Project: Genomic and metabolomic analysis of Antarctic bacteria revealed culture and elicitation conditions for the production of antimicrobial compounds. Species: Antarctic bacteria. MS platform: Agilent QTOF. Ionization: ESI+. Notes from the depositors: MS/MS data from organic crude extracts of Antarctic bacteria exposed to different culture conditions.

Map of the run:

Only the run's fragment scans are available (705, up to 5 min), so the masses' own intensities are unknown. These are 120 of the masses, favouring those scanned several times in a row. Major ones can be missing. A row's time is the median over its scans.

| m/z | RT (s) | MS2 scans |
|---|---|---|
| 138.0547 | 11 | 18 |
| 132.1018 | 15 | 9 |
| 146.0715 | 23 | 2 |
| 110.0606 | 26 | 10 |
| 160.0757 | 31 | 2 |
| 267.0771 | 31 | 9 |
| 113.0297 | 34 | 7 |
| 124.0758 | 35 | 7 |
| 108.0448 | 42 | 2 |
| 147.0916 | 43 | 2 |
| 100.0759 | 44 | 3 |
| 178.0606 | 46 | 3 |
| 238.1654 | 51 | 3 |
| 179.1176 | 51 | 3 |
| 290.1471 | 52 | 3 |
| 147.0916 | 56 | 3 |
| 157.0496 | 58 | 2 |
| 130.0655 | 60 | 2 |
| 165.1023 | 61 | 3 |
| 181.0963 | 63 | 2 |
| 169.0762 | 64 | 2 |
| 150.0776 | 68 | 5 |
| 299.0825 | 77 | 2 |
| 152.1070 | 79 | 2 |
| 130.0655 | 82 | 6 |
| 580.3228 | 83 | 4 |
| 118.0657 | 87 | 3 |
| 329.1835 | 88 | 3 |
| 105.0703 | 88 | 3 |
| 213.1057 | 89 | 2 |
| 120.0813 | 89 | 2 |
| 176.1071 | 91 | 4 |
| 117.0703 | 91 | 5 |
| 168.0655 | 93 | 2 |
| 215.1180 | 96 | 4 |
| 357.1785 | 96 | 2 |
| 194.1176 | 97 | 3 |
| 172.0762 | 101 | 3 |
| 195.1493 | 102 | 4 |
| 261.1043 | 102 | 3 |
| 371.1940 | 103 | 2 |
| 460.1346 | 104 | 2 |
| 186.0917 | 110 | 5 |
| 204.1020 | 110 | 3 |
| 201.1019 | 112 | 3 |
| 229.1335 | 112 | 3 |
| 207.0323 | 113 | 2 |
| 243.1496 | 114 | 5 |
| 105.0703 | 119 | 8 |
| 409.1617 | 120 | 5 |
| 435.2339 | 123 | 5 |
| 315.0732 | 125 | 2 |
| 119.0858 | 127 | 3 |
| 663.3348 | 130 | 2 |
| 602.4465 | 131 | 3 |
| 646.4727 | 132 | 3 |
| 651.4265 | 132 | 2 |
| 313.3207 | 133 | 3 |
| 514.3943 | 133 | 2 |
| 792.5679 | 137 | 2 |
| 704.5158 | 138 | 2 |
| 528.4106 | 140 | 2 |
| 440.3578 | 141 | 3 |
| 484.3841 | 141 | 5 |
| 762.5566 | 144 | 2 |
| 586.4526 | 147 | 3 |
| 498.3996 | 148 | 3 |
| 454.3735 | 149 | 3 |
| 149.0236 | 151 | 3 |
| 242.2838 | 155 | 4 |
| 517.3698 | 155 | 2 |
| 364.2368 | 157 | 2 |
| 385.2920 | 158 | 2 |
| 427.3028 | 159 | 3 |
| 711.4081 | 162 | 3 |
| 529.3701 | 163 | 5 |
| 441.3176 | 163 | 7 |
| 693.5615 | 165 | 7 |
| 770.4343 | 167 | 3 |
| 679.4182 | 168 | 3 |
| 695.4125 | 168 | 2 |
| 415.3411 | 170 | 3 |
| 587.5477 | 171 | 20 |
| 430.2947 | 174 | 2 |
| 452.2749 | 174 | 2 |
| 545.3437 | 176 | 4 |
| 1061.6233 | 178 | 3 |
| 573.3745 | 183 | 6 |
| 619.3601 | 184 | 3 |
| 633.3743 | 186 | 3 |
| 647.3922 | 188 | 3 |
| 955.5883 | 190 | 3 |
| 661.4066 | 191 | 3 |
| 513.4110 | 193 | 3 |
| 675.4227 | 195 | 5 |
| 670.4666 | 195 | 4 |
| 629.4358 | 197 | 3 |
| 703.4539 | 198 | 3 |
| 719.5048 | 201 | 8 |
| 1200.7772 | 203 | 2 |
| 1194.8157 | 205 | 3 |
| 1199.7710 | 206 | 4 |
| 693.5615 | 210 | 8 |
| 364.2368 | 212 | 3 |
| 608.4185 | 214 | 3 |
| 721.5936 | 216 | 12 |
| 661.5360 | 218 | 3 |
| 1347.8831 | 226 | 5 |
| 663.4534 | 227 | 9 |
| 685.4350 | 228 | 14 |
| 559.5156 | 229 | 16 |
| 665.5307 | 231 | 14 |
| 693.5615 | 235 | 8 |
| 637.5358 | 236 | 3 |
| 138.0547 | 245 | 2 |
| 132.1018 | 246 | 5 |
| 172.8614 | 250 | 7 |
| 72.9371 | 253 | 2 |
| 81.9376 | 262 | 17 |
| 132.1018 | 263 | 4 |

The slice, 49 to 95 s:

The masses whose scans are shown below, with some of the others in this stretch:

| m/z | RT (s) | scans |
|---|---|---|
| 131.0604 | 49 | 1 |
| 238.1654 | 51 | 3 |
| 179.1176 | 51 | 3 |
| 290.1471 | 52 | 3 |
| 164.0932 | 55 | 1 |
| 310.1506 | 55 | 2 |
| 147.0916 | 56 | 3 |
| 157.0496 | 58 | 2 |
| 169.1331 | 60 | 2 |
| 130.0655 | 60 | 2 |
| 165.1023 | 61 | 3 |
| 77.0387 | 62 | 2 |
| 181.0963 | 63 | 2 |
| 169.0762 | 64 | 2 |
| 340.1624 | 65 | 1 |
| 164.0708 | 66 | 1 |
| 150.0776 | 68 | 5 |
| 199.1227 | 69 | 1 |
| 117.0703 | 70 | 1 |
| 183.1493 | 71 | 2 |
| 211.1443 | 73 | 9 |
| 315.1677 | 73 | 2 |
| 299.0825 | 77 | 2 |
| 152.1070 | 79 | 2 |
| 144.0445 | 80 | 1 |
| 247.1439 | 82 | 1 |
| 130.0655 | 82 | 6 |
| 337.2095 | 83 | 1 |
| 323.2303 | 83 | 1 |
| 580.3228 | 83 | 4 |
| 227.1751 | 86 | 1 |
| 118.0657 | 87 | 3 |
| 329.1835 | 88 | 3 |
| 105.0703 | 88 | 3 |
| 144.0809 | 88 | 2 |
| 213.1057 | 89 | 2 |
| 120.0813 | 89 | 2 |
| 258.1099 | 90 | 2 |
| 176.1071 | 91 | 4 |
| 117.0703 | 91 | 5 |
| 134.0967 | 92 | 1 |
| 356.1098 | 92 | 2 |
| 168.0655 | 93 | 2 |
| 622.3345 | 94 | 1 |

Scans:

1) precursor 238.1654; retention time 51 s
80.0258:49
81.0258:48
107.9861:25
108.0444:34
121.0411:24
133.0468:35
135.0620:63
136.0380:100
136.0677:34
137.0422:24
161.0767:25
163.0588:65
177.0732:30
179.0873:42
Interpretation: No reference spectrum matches. No confident formula.

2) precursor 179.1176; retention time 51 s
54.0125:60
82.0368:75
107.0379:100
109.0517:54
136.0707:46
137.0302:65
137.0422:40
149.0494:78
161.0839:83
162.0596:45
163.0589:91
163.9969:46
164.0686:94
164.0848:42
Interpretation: Tentative composition C10H15N2O+. This ion alone may not settle the call. Some main peaks are unassigned, so the spectrum may be mixed.

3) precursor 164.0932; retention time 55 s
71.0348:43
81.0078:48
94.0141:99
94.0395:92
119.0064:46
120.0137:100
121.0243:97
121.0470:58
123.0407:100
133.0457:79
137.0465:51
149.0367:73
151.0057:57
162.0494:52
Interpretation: The ion is C7H10N5+. This scan alone may not settle the call.

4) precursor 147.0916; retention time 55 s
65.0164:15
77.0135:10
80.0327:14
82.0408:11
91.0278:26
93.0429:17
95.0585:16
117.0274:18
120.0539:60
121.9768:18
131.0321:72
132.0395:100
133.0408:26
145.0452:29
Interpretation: Tentative composition C9H11N2+. This scan alone may not settle the call.

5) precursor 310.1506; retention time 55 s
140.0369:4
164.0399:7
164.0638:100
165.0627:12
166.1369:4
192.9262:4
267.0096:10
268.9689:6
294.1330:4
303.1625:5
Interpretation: Tentative composition C13H20N5O4+. This scan alone may not settle the call. Some main peaks are unassigned, so the spectrum may be mixed.

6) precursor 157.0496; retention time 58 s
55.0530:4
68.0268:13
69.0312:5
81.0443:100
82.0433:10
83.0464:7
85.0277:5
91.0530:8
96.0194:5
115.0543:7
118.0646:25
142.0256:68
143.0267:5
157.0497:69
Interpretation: The ion is C7H9O4+. This scan alone may not settle the call.

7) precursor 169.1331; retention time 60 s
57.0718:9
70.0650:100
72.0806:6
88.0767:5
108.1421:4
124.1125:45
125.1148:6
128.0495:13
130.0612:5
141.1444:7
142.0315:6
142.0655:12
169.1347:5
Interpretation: Likely formula C9H16N2O ([M+H]+, ion C9H17N2O+). This scan alone may not settle the call.
Fragment ions:
- m/z 70.0650 C4H8N+
- m/z 72.0806 C4H10N+
- m/z 88.0767 C4H10NO+
- m/z 124.1125 C8H14N+
- m/z 169.1347 C9H17N2O+ (precursor)

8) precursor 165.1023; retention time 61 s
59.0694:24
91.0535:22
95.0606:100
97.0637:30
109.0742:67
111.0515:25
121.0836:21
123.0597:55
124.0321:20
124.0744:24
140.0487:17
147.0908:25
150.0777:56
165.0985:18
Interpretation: Likely formula C9H12N2O ([M+H]+, ion C9H13N2O+).

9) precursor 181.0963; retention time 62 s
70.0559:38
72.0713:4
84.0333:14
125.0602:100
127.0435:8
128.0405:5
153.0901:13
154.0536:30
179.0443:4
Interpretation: The ion is C9H13N2O2+. This scan alone may not settle the call.
Fragment ions:
- m/z 125.0602 C7H9O2+

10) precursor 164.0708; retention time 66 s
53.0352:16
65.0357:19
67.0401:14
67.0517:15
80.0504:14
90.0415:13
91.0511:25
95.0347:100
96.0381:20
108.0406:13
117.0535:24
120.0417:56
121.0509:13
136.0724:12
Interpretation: The ion is C9H10NO2+. This scan alone may not settle the call. Some main peaks are unassigned, so the spectrum may be mixed.

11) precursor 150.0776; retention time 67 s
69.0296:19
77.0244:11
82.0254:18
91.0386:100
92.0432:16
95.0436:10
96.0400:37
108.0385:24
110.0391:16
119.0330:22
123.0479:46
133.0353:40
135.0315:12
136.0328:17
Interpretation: Tentative composition C6H8N5+. This scan alone may not settle the call.

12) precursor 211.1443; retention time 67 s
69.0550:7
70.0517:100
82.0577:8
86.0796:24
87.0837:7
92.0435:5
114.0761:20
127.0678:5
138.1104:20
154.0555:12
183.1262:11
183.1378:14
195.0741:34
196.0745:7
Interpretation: Tentative composition C11H19N2O2+. This scan alone may not settle the call.

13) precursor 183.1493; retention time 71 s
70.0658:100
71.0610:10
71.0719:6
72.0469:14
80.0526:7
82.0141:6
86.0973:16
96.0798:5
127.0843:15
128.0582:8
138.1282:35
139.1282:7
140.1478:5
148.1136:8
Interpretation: Likely formula C10H18N2O ([M+H]+, ion C10H19N2O+).
Fragment ions:
- m/z 70.0658 C4H8N+
- m/z 71.0610 C3H7N2+
- m/z 86.0973 C5H12N+
- m/z 96.0798 C6H10N+
- m/z 138.1282 C9H16N+

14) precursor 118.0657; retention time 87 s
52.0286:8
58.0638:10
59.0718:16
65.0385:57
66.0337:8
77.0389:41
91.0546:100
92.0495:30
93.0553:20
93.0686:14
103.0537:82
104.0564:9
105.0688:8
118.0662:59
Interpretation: The ion is C8H8N+. This scan alone may not settle the call.
Fragment ions:
- m/z 65.0385 C5H5+
- m/z 66.0337 C4H4N+
- m/z 77.0389 C6H5+
- m/z 91.0546 C7H7+
- m/z 92.0495 C6H6N+
- m/z 118.0662 C8H8N+ (precursor)

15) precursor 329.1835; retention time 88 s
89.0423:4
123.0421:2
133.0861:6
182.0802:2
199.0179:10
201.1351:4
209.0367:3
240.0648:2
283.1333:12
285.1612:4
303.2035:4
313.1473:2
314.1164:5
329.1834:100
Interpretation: Tentative composition C19H25N2O3+. This ion alone may not settle the call.

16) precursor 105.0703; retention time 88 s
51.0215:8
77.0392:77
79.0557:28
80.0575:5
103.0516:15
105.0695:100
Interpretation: The ion is C8H9+. This scan alone may not settle the call.
Fragment ions:
- m/z 51.0215 C4H3+
- m/z 77.0392 C6H5+
- m/z 105.0695 C8H9+ (precursor)

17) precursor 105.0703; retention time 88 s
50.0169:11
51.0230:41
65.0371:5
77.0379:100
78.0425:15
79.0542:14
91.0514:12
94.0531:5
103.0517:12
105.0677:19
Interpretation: The ion is C8H9+. This scan alone may not settle the call.
Fragment ions:
- m/z 51.0230 C4H3+
- m/z 65.0371 C5H5+
- m/z 77.0379 C6H5+
- m/z 79.0542 C6H7+

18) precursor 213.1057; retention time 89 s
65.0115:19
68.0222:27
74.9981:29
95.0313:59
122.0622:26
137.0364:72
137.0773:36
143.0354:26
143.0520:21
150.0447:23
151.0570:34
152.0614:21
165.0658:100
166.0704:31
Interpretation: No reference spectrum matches. No confident formula.

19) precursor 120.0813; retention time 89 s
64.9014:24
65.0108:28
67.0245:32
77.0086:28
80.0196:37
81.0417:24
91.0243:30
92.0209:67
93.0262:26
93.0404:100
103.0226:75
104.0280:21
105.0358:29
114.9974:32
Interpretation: Tentative composition C8H10N+. This scan alone may not settle the call.

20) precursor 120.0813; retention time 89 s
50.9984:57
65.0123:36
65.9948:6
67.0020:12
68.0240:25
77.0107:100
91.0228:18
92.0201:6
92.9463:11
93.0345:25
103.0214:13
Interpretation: Tentative composition C8H10N+. This scan alone may not settle the call. Some main peaks are unassigned, so the spectrum may be mixed.

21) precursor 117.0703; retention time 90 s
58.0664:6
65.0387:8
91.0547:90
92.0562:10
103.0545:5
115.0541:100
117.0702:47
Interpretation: The ion is C9H9+.

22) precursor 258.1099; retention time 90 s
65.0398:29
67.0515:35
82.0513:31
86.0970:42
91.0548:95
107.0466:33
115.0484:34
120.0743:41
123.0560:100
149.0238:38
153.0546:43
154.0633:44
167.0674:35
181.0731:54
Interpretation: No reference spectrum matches. No confident formula. Low-mass fragments fit 91.0548 C7H7+, 86.0970 C5H12N+, 65.0398 C5H5+. Possible markers: 91.0548 (benzyl or tropylium), 86.0970 (leucine or isoleucine immonium).

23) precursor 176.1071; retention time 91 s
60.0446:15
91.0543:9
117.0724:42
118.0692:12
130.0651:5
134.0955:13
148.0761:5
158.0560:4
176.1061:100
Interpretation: The ion is C11H14NO+.

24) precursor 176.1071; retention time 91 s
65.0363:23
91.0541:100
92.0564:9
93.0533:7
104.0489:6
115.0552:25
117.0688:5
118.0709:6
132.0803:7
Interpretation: Tentative composition C11H14NO+.
Fragment ions:
- m/z 91.0541 C7H7+
- m/z 104.0489 C7H6N+
- m/z 115.0552 C9H7+
- m/z 117.0688 C9H9+
- m/z 132.0803 C9H10N+

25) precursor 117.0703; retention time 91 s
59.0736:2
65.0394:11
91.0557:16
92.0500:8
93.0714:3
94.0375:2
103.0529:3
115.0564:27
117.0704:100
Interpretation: The ion is C9H9+. This scan alone may not settle the call.

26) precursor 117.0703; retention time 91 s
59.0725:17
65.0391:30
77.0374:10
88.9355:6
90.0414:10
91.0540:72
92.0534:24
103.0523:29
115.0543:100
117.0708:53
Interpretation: The ion is C9H9+.

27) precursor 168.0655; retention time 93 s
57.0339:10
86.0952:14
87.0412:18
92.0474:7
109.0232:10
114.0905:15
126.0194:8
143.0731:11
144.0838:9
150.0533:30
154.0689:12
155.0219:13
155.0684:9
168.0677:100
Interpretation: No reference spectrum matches. No confident formula. Losses from the precursor: C3H6 to 126.0194. Low-mass fragments fit 57.0339 C3H5O+.

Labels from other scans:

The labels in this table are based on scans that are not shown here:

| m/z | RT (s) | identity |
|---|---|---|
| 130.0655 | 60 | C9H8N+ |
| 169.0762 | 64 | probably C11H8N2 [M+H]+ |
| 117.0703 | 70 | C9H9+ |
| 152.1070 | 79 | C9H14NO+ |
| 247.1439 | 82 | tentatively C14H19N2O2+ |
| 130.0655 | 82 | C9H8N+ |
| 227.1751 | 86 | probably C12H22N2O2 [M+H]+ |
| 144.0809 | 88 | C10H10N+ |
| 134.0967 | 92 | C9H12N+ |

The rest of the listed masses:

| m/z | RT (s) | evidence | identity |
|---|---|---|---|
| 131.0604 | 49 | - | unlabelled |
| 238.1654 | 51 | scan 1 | unlabelled |
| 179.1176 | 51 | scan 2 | tentatively C10H15N2O+ (the spectrum may be mixed) |
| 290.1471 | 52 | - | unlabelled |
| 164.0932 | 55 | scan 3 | probably C7H10N5+ |
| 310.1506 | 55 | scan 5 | tentatively C13H20N5O4+ (the spectrum may be mixed) |
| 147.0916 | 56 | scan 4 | tentatively C9H11N2+ |
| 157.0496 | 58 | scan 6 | probably C7H9O4+ |
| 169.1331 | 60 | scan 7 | probably C9H16N2O [M+H]+ |
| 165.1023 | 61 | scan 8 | probably C9H12N2O [M+H]+ |
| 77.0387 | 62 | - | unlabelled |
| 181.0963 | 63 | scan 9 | probably C9H13N2O2+ |
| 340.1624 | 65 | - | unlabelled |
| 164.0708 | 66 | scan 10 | probably C9H10NO2+ (the spectrum may be mixed) |
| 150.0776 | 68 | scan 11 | tentatively C6H8N5+ |
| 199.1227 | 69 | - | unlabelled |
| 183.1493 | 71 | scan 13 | probably C10H18N2O [M+H]+ |
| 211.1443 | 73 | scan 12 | tentatively C11H19N2O2+ |
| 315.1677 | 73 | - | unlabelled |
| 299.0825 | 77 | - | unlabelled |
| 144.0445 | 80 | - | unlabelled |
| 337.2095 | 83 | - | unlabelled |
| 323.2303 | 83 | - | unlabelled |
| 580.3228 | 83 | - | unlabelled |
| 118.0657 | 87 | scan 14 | probably C8H8N+ |
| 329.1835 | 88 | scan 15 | tentatively C19H25N2O3+ |
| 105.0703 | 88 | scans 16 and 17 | probably C8H9+ |
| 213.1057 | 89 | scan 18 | unlabelled |
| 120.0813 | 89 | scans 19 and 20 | tentatively C8H10N+ |
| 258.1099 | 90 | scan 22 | unlabelled |
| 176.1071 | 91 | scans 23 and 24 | probably C11H14NO+ |
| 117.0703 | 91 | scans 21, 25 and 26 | probably C9H9+ |
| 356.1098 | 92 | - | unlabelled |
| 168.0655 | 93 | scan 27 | unlabelled |
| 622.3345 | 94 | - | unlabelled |